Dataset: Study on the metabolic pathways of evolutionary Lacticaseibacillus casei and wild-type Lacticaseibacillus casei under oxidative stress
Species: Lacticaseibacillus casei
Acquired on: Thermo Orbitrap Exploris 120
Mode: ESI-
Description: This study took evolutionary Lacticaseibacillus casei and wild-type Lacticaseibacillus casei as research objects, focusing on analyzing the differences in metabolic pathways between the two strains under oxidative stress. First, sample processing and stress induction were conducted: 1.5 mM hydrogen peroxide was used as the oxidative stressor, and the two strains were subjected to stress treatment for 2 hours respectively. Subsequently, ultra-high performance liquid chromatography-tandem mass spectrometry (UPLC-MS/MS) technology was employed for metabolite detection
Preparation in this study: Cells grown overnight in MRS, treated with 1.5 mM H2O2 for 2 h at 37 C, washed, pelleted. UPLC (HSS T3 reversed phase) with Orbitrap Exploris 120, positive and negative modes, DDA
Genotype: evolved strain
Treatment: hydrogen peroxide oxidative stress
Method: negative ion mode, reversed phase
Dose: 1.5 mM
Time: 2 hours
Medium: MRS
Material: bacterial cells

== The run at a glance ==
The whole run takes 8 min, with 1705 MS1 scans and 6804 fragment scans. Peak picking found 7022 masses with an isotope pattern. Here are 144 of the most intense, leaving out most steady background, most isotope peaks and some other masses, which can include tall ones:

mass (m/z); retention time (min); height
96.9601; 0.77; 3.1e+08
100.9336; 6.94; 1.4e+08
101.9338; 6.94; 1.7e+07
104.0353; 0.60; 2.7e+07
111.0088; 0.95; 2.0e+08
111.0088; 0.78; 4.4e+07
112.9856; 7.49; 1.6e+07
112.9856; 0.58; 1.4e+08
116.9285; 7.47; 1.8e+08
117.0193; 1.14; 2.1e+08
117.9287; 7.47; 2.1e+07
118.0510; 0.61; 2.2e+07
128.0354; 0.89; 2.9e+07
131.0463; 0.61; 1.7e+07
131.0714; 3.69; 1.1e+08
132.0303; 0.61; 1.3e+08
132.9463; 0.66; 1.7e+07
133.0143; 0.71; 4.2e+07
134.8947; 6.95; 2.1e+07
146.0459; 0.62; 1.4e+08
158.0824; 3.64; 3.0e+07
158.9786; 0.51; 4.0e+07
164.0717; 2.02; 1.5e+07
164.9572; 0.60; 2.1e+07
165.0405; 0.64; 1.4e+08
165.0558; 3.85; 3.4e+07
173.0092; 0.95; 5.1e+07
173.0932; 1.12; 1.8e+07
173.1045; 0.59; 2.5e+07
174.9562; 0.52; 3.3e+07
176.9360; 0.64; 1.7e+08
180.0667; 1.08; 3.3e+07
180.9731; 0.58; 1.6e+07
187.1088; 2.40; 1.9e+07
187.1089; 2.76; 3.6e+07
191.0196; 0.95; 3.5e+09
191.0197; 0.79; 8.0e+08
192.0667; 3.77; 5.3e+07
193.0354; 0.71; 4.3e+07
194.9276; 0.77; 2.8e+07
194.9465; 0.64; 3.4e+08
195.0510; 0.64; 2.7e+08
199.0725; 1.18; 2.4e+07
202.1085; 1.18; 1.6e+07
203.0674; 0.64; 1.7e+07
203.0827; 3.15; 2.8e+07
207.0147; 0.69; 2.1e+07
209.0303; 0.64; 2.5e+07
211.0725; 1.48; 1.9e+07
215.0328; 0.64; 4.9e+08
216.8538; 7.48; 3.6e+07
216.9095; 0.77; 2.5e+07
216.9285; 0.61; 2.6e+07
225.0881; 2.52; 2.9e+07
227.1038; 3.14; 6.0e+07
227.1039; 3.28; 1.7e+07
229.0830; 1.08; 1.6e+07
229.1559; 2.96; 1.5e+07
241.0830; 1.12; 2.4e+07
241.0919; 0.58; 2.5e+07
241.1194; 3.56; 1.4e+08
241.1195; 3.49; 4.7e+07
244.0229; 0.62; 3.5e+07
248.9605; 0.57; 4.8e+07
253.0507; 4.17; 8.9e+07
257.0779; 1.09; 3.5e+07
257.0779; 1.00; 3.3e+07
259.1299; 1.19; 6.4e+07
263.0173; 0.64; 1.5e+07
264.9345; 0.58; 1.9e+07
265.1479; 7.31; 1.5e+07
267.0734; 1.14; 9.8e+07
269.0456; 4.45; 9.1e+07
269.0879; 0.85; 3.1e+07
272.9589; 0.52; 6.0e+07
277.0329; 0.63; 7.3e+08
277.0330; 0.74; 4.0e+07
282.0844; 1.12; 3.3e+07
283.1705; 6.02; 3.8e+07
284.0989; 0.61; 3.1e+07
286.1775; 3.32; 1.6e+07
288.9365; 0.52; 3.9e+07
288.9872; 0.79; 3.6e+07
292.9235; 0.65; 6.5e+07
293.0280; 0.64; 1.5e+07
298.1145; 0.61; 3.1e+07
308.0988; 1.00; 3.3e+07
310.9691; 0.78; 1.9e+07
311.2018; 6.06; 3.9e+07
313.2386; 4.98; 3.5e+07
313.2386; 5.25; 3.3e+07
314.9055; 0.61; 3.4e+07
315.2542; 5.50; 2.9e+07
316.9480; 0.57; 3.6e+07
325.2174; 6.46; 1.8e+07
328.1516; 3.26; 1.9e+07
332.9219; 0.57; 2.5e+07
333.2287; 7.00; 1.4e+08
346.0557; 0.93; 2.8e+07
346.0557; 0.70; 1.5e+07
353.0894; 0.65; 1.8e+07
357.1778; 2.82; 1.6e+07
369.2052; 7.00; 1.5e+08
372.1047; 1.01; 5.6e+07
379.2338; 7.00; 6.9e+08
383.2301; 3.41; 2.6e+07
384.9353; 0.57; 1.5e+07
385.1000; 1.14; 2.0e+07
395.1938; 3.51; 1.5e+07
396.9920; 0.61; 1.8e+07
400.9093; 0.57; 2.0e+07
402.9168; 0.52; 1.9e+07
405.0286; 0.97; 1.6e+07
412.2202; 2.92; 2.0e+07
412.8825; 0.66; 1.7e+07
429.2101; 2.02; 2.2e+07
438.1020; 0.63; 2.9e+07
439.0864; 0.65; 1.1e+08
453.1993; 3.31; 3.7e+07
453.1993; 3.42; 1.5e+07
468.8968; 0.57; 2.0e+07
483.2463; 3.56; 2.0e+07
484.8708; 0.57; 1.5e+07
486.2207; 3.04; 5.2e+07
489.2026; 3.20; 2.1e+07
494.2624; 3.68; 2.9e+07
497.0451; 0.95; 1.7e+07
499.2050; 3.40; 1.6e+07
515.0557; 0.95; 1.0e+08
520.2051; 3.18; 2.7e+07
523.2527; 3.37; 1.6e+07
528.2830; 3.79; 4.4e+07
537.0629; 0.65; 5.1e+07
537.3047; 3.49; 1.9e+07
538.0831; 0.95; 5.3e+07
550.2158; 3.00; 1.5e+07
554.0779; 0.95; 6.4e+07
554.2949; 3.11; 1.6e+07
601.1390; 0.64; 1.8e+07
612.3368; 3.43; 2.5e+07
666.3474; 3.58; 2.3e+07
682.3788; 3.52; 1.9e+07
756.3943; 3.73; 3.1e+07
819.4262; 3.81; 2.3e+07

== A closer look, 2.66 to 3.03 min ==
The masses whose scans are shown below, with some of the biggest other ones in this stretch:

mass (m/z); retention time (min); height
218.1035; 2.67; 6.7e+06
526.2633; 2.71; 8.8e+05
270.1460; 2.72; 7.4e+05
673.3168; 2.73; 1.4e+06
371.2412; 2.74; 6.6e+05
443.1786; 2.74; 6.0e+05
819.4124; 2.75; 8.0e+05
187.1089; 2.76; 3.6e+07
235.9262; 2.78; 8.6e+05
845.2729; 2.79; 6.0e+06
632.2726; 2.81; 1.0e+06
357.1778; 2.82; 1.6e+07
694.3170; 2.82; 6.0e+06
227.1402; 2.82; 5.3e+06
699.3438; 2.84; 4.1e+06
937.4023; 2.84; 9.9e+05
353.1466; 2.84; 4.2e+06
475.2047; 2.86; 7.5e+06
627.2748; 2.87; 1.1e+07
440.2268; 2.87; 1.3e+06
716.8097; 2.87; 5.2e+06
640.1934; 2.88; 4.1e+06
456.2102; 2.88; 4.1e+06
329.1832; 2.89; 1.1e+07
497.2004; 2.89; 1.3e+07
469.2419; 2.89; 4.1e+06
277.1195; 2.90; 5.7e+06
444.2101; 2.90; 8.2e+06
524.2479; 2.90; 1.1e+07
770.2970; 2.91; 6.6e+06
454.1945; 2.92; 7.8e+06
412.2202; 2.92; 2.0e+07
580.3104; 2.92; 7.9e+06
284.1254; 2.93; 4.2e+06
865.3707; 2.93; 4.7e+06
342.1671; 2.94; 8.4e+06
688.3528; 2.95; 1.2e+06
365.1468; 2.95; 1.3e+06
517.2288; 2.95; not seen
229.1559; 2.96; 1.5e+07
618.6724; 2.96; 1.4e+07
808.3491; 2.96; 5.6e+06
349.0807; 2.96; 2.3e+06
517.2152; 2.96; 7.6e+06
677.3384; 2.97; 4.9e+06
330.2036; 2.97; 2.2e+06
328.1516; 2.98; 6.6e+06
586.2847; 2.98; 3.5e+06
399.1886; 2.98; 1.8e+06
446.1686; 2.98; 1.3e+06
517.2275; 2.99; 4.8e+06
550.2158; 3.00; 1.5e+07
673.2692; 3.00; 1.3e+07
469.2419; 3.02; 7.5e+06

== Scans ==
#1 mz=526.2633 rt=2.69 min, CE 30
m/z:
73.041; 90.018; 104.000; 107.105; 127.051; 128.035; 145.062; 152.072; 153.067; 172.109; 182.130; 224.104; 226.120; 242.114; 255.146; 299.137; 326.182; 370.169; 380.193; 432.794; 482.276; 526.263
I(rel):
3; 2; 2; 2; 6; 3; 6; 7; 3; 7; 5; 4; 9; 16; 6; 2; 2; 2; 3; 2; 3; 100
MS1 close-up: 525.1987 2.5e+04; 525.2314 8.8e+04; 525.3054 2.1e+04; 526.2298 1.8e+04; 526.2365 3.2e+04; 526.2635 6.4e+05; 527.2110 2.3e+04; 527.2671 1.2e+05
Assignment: C22H36N7O8-; most likely C22H37N7O8 as [M-H]-. No structure assigned. (p = 0.98). Class: Polypeptides.
Annotated peaks:
- m/z 526.263 precursor
- m/z 380.193 C17H26N5O5- (C5H10N2O3 lost)
- m/z 370.169 C10H24N7O8- (C12H12 lost)
- m/z 326.182 C13H28NO8-
- m/z 299.137 C12H19N4O5-
- m/z 242.114 C10H16N3O4-
- m/z 226.120 C10H16N3O3-
- m/z 224.104 C10H14N3O3-
- m/z 182.130 C9H16N3O-
- m/z 172.109 C7H14N3O2-
- m/z 153.067 C7H9N2O2-
- m/z 152.072 C8H10NO2-
- m/z 145.062 C5H9N2O3-
- m/z 128.035 C5H6NO3-
- m/z 127.051 C5H7N2O2-
- m/z 104.000 C2H2NO4-
- m/z 73.041 C2H5N2O-

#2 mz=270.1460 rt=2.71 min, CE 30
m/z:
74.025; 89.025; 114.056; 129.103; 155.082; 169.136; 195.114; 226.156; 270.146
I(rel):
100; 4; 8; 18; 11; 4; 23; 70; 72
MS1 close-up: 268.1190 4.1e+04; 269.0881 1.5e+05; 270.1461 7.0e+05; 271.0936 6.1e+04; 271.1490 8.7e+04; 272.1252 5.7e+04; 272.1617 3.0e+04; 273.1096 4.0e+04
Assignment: Composition C12H20N3O4-; not identified further. (p = 1.00).
Annotated peaks:
- m/z 270.146 precursor
- m/z 226.156 C11H20N3O2- (CO2 lost)
- m/z 195.114 C10H15N2O2- (C2H5NO2 lost)
- m/z 155.082 C7H11N2O2- (C5H9NO2 lost)
- m/z 129.103 C6H13N2O- (C6H7NO3 lost)
- m/z 114.056 C5H8NO2- (C7H12N2O2 lost)
- m/z 74.025 C2H4NO2- (C10H16N2O2 lost)

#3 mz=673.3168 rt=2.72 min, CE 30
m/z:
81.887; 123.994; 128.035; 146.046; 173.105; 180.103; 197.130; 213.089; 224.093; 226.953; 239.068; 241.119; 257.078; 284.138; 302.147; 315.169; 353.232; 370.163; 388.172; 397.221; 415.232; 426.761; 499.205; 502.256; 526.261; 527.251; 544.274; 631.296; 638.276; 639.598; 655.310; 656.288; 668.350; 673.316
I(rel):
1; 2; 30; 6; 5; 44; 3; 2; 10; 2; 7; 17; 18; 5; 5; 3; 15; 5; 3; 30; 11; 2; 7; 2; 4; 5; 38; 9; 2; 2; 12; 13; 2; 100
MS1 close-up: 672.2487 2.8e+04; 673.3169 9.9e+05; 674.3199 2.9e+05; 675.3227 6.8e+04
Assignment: C27H45N8O12-; most likely C27H46N8O12 as [M-H]-. No structure assigned. (p = 0.96). Class: Polypeptides.
Annotated peaks:
- m/z 673.316 precursor
- m/z 656.288 C27H42N7O12- (NH3 lost)
- m/z 631.296 C26H43N6O12- (CH2N2 lost)
- m/z 544.274 C22H38N7O9- (C5H7NO3 lost)
- m/z 526.261 C21H40N3O12- (C6H5N5 lost)
- m/z 499.205 C21H31N4O10- (C6H14N4O2 lost)
- m/z 415.232 C17H31N6O6-
- m/z 397.221 C17H29N6O5-
- m/z 388.172 C16H26N3O8-
- m/z 370.163 C17H20N7O3-
- m/z 353.232 C18H31N3O4-•
- m/z 315.169 C14H19N8O-
- m/z 302.147 C11H20N5O5-
- m/z 284.138 C13H20N2O5-•
- m/z 257.078 C10H13N2O6-
- m/z 241.119 C11H17N2O4-
- m/z 239.068 C11H7N6O-
- m/z 224.093 C11H14NO4-
- m/z 197.130 C10H17N2O2-
- m/z 180.103 C10H14NO2-
- m/z 173.105 C6H13N4O2-
- m/z 146.046 C5H8NO4-
- m/z 128.035 C5H6NO3-

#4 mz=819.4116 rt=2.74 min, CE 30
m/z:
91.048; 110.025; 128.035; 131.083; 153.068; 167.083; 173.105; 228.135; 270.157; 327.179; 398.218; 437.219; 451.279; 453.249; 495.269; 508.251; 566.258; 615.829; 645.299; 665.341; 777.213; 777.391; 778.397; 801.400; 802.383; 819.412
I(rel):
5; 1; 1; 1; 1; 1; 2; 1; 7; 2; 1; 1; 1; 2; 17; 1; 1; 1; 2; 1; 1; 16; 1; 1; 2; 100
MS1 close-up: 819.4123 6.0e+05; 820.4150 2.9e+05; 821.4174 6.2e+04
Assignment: C35H55N12O11-; most likely C35H56N12O11 as [M-H]-. No structure assigned. (p = 0.94). Class: Polypeptides.
Annotated peaks:
- m/z 819.412 precursor
- m/z 802.383 C35H52N11O11- (NH3 lost)
- m/z 801.400 C35H53N12O10- (H2O lost)
- m/z 777.391 C34H53N10O11- (CH2N2 lost)
- m/z 645.299 C29H41N8O9- (C6H14N4O2 lost)
- m/z 398.218 C20H32NO7-
- m/z 327.179 C13H23N6O4-
- m/z 270.157 C11H20N5O3-
- m/z 228.135 C10H18N3O3-
- m/z 173.105 C6H13N4O2-
- m/z 167.083 C8H11N2O2-
- m/z 131.083 C5H11N2O2-
- m/z 110.025 C5H4NO2-

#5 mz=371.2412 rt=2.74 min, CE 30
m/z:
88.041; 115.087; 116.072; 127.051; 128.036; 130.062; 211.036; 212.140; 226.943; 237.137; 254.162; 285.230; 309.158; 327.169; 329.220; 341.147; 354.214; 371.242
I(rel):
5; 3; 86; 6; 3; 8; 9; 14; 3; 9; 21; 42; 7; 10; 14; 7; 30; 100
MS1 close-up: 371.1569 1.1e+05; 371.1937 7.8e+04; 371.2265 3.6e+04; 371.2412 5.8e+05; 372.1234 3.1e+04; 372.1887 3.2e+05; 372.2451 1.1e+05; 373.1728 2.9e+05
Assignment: Composition C16H31N6O4-; not identified further. (p = 0.99).
Annotated peaks:
- m/z 371.242 precursor
- m/z 354.214 C16H28N5O4- (NH3 lost)
- m/z 329.220 C15H29N4O4- (CH2N2 lost)
- m/z 285.230 C14H29N4O2- (C2H2N2O2 lost)
- m/z 254.162 C11H20N5O2- (C5H11NO2 lost)
- m/z 237.137 C11H17N4O2- (C5H14N2O2 lost)
- m/z 212.140 C10H18N3O2- (C6H13N3O2 lost)
- m/z 130.062 C4H8N3O2-
- m/z 127.051 C5H7N2O2-
- m/z 116.072 C5H10NO2-
- m/z 88.041 C3H6NO2-

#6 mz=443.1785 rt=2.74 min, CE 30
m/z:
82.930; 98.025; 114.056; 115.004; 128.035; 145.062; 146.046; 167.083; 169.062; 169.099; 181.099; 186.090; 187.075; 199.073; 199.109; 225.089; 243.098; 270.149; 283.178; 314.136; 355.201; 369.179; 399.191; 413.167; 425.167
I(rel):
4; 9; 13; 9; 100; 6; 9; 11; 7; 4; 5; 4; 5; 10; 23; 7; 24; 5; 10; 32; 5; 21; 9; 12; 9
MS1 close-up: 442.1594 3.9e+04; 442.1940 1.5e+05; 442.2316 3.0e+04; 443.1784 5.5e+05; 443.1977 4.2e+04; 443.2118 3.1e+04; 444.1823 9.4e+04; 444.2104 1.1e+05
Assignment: C18H27N4O9-; most likely C18H28N4O9 as [M-H]-. No structure assigned. (p = 0.97). Class: Polypeptides.
Annotated peaks:
- m/z 425.167 C18H25N4O8- (H2O lost)
- m/z 413.167 C17H25N4O8- (CH2O lost)
- m/z 314.136 C13H20N3O6- (C5H7NO3 lost)
- m/z 283.178 C13H23N4O3- (C5H4O6 lost)
- m/z 270.149 C17H20NO2- (CH7N3O7 lost)
- m/z 243.098 C10H15N2O5-
- m/z 199.109 C9H15N2O3-
- m/z 199.073 C8H11N2O4-
- m/z 181.099 C9H13N2O2-
- m/z 169.099 C8H13N2O2-
- m/z 169.062 C7H9N2O3-
- m/z 167.083 C8H11N2O2-
- m/z 146.046 C5H8NO4-
- m/z 145.062 C5H9N2O3-
- m/z 128.035 C5H6NO3-
- m/z 115.004 C4H3O4-
- m/z 114.056 C5H8NO2-
- m/z 98.025 C4H4NO2-

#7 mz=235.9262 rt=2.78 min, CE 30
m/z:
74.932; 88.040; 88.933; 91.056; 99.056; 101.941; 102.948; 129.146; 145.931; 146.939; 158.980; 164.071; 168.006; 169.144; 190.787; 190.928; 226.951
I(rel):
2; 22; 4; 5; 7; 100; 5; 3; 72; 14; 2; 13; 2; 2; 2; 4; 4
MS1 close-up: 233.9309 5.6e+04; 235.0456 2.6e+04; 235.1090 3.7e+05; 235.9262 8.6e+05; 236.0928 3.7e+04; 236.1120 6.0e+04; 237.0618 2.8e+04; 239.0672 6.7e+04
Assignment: Reads as inorganic or metal-containing ion. (p = 0.80)

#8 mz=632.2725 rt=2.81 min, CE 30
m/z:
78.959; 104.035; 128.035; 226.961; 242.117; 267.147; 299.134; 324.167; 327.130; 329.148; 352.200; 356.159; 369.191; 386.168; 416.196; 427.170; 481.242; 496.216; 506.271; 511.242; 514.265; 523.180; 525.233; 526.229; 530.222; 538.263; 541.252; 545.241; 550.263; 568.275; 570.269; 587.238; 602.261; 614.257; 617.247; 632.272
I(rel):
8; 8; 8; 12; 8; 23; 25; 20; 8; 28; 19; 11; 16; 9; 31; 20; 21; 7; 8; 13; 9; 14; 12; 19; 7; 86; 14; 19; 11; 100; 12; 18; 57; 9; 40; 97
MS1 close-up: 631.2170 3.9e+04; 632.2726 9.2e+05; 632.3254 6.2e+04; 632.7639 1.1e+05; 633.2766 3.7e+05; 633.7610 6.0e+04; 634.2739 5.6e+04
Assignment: Precursor loses CH2O to 602.261. Low-mass fragments fit 128.035 C5H6NO3-, 104.035 C3H6NO3-.

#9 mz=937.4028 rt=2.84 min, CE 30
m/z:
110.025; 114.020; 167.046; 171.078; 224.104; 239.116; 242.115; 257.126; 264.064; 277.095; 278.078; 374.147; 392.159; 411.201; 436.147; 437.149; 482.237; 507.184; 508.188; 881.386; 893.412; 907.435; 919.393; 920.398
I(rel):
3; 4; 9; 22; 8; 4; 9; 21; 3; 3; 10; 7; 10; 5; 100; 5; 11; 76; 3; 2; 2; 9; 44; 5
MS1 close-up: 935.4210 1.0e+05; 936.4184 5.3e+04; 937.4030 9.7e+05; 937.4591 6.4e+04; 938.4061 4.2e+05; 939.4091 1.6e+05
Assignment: Precursor loses H2O to 919.393. Low-mass fragments fit 171.078 C7H11N2O3-.

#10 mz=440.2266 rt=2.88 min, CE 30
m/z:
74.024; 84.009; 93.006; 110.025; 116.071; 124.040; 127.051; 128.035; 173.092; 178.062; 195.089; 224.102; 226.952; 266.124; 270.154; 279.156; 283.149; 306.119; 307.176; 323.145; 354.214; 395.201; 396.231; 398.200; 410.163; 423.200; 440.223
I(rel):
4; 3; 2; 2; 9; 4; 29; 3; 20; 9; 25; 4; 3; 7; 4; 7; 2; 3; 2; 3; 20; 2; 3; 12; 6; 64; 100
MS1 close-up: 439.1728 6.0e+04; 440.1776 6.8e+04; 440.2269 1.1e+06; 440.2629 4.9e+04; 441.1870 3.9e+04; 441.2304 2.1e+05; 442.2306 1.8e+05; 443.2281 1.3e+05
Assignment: Tentative formulas, best first: C18H30N7O6-, score 0.30. Precursor loses NH3 to 423.200. Low-mass fragments fit 128.035 C5H6NO3-, 127.051 C5H7N2O2-, 124.040 C6H6NO2-, 84.009 C3H2NO2-, 74.024 C2H4NO2-.

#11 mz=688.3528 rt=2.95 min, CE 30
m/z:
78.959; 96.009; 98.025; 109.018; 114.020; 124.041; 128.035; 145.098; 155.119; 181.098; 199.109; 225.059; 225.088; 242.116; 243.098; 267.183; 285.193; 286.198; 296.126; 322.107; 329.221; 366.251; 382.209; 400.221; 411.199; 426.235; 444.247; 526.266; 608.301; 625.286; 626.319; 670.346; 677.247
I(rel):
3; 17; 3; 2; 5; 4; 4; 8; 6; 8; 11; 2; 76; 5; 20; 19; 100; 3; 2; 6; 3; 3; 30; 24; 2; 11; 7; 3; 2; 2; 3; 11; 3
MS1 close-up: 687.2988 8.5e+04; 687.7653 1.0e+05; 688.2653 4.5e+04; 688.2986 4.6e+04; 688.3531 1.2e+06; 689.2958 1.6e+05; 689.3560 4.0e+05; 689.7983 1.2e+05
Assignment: Low-mass fragments fit 155.119 C8H15N2O-, 145.098 C6H13N2O2-, 114.020 C4H4NO3-, 96.009 C4H2NO2-.

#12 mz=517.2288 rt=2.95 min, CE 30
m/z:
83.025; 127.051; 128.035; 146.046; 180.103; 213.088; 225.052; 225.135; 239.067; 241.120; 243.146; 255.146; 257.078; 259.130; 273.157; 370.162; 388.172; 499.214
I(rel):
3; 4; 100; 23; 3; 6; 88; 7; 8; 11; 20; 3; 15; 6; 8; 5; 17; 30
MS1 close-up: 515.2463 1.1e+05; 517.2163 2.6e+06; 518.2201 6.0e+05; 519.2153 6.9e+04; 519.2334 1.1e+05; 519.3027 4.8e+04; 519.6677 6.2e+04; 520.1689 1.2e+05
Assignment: C23H32F3N4O6- fits the precursor's mass; [M-H]- of C23H33F3N4O6. Structure not assigned.
Annotated peaks:
- m/z 388.172 C22H24F2NO3-
- m/z 370.162 C22H22F2NO2-
- m/z 273.157 C11H21N4O4-
- m/z 243.146 C10H19N4O3-
- m/z 213.088 C9H13N2O4-
- m/z 146.046 C5H8NO4-
- m/z 128.035 C5H6NO3-
- m/z 127.051 C5H7N2O2-

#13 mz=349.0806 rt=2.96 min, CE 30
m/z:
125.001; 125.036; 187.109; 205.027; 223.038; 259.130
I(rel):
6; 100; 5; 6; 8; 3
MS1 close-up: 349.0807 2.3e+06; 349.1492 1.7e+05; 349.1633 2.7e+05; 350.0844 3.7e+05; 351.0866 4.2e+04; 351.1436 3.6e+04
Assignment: C12H18N2O8P-; most likely C12H19N2O8P as [M-H]-. No structure assigned. (p = 1.00).
Ranked candidates for C12H19N2O8P [M-H]-:
- CCOP(=O)(O)OCC1OC(n2cc(C)c(=O)[nH]c2=O)CC1O (in silico) 10%
- COP(=O)(OC)OCC1OC(n2cc(C)c(=O)[nH]c2=O)CC1O (in silico) 6%
- something else 84%
Annotated peaks:
- m/z 223.038 C7H12O6P- (C5H6N2O2 lost)
- m/z 205.027 C7H10O5P- (C5H8N2O3 lost)
- m/z 187.109 C8H15N2O3- (C4H3O5P lost)
- m/z 125.036 C5H5N2O2-
- m/z 125.001 C2H6O4P-

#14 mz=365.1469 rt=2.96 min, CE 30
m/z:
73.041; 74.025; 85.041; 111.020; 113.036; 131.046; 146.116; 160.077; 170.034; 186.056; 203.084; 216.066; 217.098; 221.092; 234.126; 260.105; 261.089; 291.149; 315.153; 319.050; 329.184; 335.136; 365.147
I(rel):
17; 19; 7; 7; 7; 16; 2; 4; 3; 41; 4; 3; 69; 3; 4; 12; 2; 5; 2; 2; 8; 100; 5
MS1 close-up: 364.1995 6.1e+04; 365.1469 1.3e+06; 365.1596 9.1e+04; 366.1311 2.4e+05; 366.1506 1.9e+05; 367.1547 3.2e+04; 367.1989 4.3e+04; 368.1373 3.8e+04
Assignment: C16H21N4O6-; most likely C16H22N4O6 as [M-H]-. No structure assigned. (p = 0.99). Class: Polypeptides.
Annotated peaks:
- m/z 365.147 precursor
- m/z 335.136 C15H19N4O5- (CH2O lost)
- m/z 217.098 C12H13N2O2- (C4H8N2O4 lost)
- m/z 186.056 C11H8NO2- (C5H13N3O4 lost)
- m/z 160.077 C10H10NO-
- m/z 131.046 C4H7N2O3-
- m/z 113.036 C4H5N2O2-
- m/z 111.020 C4H3N2O2-
- m/z 85.041 C3H5N2O-
- m/z 74.025 C2H4NO2-
- m/z 73.041 C2H5N2O-

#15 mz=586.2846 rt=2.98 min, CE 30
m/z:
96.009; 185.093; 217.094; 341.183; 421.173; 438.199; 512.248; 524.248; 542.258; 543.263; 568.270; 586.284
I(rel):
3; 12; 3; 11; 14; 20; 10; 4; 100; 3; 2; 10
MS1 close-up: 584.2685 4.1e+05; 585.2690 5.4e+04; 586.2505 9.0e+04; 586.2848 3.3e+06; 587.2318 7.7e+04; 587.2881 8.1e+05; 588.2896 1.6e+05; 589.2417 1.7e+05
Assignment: C24H40N7O10-; most likely C24H41N7O10 as [M-H]-. No structure assigned. (p = 0.99). Class: Carboxylic acids and derivatives.
Ranked candidates for C24H41N7O10 [M-H]-:
- CC(NC(=O)C1CCCN1C(=O)C(NC(=O)C(NC(=O)C(CC(N)=O)NC(=O)C(N)CO)C(C)O)C(C)C)C(=O)O (in silico) 12%
- something else 88%
Annotated peaks:
- m/z 586.284 precursor
- m/z 542.258 C22H36N7O9- (C2H4O lost)
- m/z 524.248 C22H34N7O8- (C2H6O2 lost)
- m/z 512.248 C21H34N7O8- (C3H6O2 lost)
- m/z 438.199 C19H28N5O7- (C5H12N2O3 lost)
- m/z 421.173 C19H25N4O7- (C5H15N3O3 lost)
- m/z 341.183 C15H25N4O5-
- m/z 185.093 C8H13N2O3-

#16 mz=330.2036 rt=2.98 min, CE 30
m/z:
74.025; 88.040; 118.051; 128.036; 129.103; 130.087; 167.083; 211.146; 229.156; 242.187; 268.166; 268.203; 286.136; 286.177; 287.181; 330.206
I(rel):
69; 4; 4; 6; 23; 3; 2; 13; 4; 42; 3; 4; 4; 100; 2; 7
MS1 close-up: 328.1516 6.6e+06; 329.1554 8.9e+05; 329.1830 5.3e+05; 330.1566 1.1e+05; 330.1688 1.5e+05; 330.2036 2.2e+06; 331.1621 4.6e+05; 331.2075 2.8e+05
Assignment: C15H28N3O5-; most likely C15H29N3O5 as [M-H]-. No structure assigned. (p = 0.99).
Annotated peaks:
- m/z 330.206 precursor
- m/z 286.177 C13H24N3O4- (C2H4O lost)
- m/z 268.203 C14H26N3O2- (CH2O3 lost)
- m/z 242.187 C12H24N3O2- (C3H4O3 lost)
- m/z 229.156 C11H21N2O3- (C4H7NO2 lost)
- m/z 211.146 C11H19N2O2- (C4H9NO3 lost)
- m/z 129.103 C6H13N2O-
- m/z 128.036 C5H6NO3-
- m/z 118.051 C4H8NO3-
- m/z 88.040 C3H6NO2-
- m/z 74.025 C2H4NO2-

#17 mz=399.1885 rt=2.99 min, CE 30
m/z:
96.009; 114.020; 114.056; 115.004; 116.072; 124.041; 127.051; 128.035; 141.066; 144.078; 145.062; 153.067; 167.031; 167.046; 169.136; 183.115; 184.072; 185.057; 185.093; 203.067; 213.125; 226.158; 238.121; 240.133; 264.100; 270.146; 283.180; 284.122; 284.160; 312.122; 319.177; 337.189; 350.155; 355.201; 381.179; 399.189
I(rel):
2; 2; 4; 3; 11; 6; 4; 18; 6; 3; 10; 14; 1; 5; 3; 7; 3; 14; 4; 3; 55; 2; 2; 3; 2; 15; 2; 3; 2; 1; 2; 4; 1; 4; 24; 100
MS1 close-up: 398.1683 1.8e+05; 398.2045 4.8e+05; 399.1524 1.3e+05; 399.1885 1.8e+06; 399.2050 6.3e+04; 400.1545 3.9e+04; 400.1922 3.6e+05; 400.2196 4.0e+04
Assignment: Composition C17H27N4O7-; not identified further. (p = 1.00).
Annotated peaks:
- m/z 399.189 precursor
- m/z 381.179 C17H25N4O6- (H2O lost)
- m/z 270.146 C12H20N3O4- (C5H7NO3 lost)
- m/z 213.125 C10H17N2O3- (C7H10N2O4 lost)
- m/z 203.067 C7H11N2O5- (C10H16N2O2 lost)
- m/z 185.093 C8H13N2O3-
- m/z 185.057 C7H9N2O4-
- m/z 184.072 C7H10N3O3-
- m/z 183.115 C9H15N2O2-
- m/z 167.046 C7H7N2O3-
- m/z 153.067 C7H9N2O2-
- m/z 145.062 C5H9N2O3-
- m/z 144.078 C5H10N3O2-
- m/z 141.066 C6H9N2O2-
- m/z 128.035 C5H6NO3-
- m/z 127.051 C5H7N2O2-
- m/z 124.041 C6H6NO2-
- m/z 116.072 C5H10NO2-
- m/z 115.004 C4H3O4-
- m/z 114.056 C5H8NO2-

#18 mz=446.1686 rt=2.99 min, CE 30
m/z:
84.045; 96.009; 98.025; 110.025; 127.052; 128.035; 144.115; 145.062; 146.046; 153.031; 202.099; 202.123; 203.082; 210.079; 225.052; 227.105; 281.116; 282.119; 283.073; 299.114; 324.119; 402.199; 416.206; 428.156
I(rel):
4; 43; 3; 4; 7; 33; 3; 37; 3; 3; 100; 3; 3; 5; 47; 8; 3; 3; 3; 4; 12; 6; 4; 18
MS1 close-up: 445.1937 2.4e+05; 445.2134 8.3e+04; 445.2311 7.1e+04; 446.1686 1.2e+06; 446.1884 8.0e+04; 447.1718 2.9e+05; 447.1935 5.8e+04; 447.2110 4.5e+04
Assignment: C20H24N5O7-; most likely C20H25N5O7 as [M-H]-. No structure assigned. (p = 1.00). Class: Polypeptides.
Ranked candidates for C20H25N5O7 [M-H]-:
- NC(=O)CCC(NC(=O)C(CC(=O)O)NC(=O)C(N)Cc1c[nH]c2ccccc12)C(=O)O 47%
- something else 53%
Annotated peaks:
- m/z 428.156 C20H22N5O6- (H2O lost)
- m/z 324.119 C14H18N3O6- (C6H6N2O lost)
- m/z 225.052 C9H9N2O5-
- m/z 210.079 C11H8N5-
- m/z 202.099 C11H12N3O-
- m/z 145.062 C5H9N2O3-
- m/z 128.035 C5H6NO3-
- m/z 127.052 C5H7N2O2-
- m/z 110.025 C5H4NO2-
- m/z 96.009 C4H2NO2-
- m/z 84.045 C4H6NO-

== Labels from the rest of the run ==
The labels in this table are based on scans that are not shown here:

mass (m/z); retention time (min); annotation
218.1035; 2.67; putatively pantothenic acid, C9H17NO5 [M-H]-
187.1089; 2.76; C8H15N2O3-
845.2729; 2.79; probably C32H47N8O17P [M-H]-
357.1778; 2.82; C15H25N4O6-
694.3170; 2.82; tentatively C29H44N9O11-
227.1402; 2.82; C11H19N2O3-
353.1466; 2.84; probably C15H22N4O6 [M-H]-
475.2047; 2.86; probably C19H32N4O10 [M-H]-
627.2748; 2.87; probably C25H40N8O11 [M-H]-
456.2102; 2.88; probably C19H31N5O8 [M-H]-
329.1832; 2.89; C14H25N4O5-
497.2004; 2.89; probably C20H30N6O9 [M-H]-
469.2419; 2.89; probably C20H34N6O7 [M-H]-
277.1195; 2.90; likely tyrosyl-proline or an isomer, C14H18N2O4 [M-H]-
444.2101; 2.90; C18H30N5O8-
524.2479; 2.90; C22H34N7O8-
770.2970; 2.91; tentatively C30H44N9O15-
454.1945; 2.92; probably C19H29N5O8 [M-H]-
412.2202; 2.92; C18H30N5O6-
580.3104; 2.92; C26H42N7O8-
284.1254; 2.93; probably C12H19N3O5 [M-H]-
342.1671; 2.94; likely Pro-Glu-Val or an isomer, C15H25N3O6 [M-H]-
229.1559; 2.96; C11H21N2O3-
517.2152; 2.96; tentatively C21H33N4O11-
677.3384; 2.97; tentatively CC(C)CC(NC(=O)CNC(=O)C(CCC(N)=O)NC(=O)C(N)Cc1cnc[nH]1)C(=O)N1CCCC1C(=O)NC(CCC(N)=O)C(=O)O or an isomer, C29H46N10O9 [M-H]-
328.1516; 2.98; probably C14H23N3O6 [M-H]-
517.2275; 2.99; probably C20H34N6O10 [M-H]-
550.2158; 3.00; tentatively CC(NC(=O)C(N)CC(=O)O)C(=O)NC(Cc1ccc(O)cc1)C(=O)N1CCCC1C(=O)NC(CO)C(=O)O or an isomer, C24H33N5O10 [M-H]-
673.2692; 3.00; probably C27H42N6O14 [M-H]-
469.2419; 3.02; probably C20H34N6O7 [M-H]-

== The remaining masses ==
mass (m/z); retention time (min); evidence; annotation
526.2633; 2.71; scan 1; probably C22H37N7O8 [M-H]-
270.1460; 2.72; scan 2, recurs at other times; C12H20N3O4- (perhaps background, or a peak's tail)
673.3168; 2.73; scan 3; probably C27H46N8O12 [M-H]-
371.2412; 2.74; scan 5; C16H31N6O4-
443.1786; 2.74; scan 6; probably C18H28N4O9 [M-H]-
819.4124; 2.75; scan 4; probably C35H56N12O11 [M-H]-
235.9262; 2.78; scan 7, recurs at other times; probably an inorganic or metal-containing ion (perhaps background, or a peak's tail)
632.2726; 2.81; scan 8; not assigned
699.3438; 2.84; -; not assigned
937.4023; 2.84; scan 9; not assigned
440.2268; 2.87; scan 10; not assigned
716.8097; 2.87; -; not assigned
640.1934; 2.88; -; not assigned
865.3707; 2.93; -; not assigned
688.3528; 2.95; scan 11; not assigned
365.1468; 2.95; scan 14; probably C16H22N4O6 [M-H]-
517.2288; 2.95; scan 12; probably C23H33F3N4O6 [M-H]- (not in the survey scan, so doubtful)
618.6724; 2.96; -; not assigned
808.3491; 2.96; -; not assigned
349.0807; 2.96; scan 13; probably C12H19N2O8P [M-H]-
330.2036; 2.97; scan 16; probably C15H29N3O5 [M-H]-
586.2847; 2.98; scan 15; probably C24H41N7O10 [M-H]-
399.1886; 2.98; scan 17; C17H27N4O7-
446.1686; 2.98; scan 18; probably C20H25N5O7 [M-H]-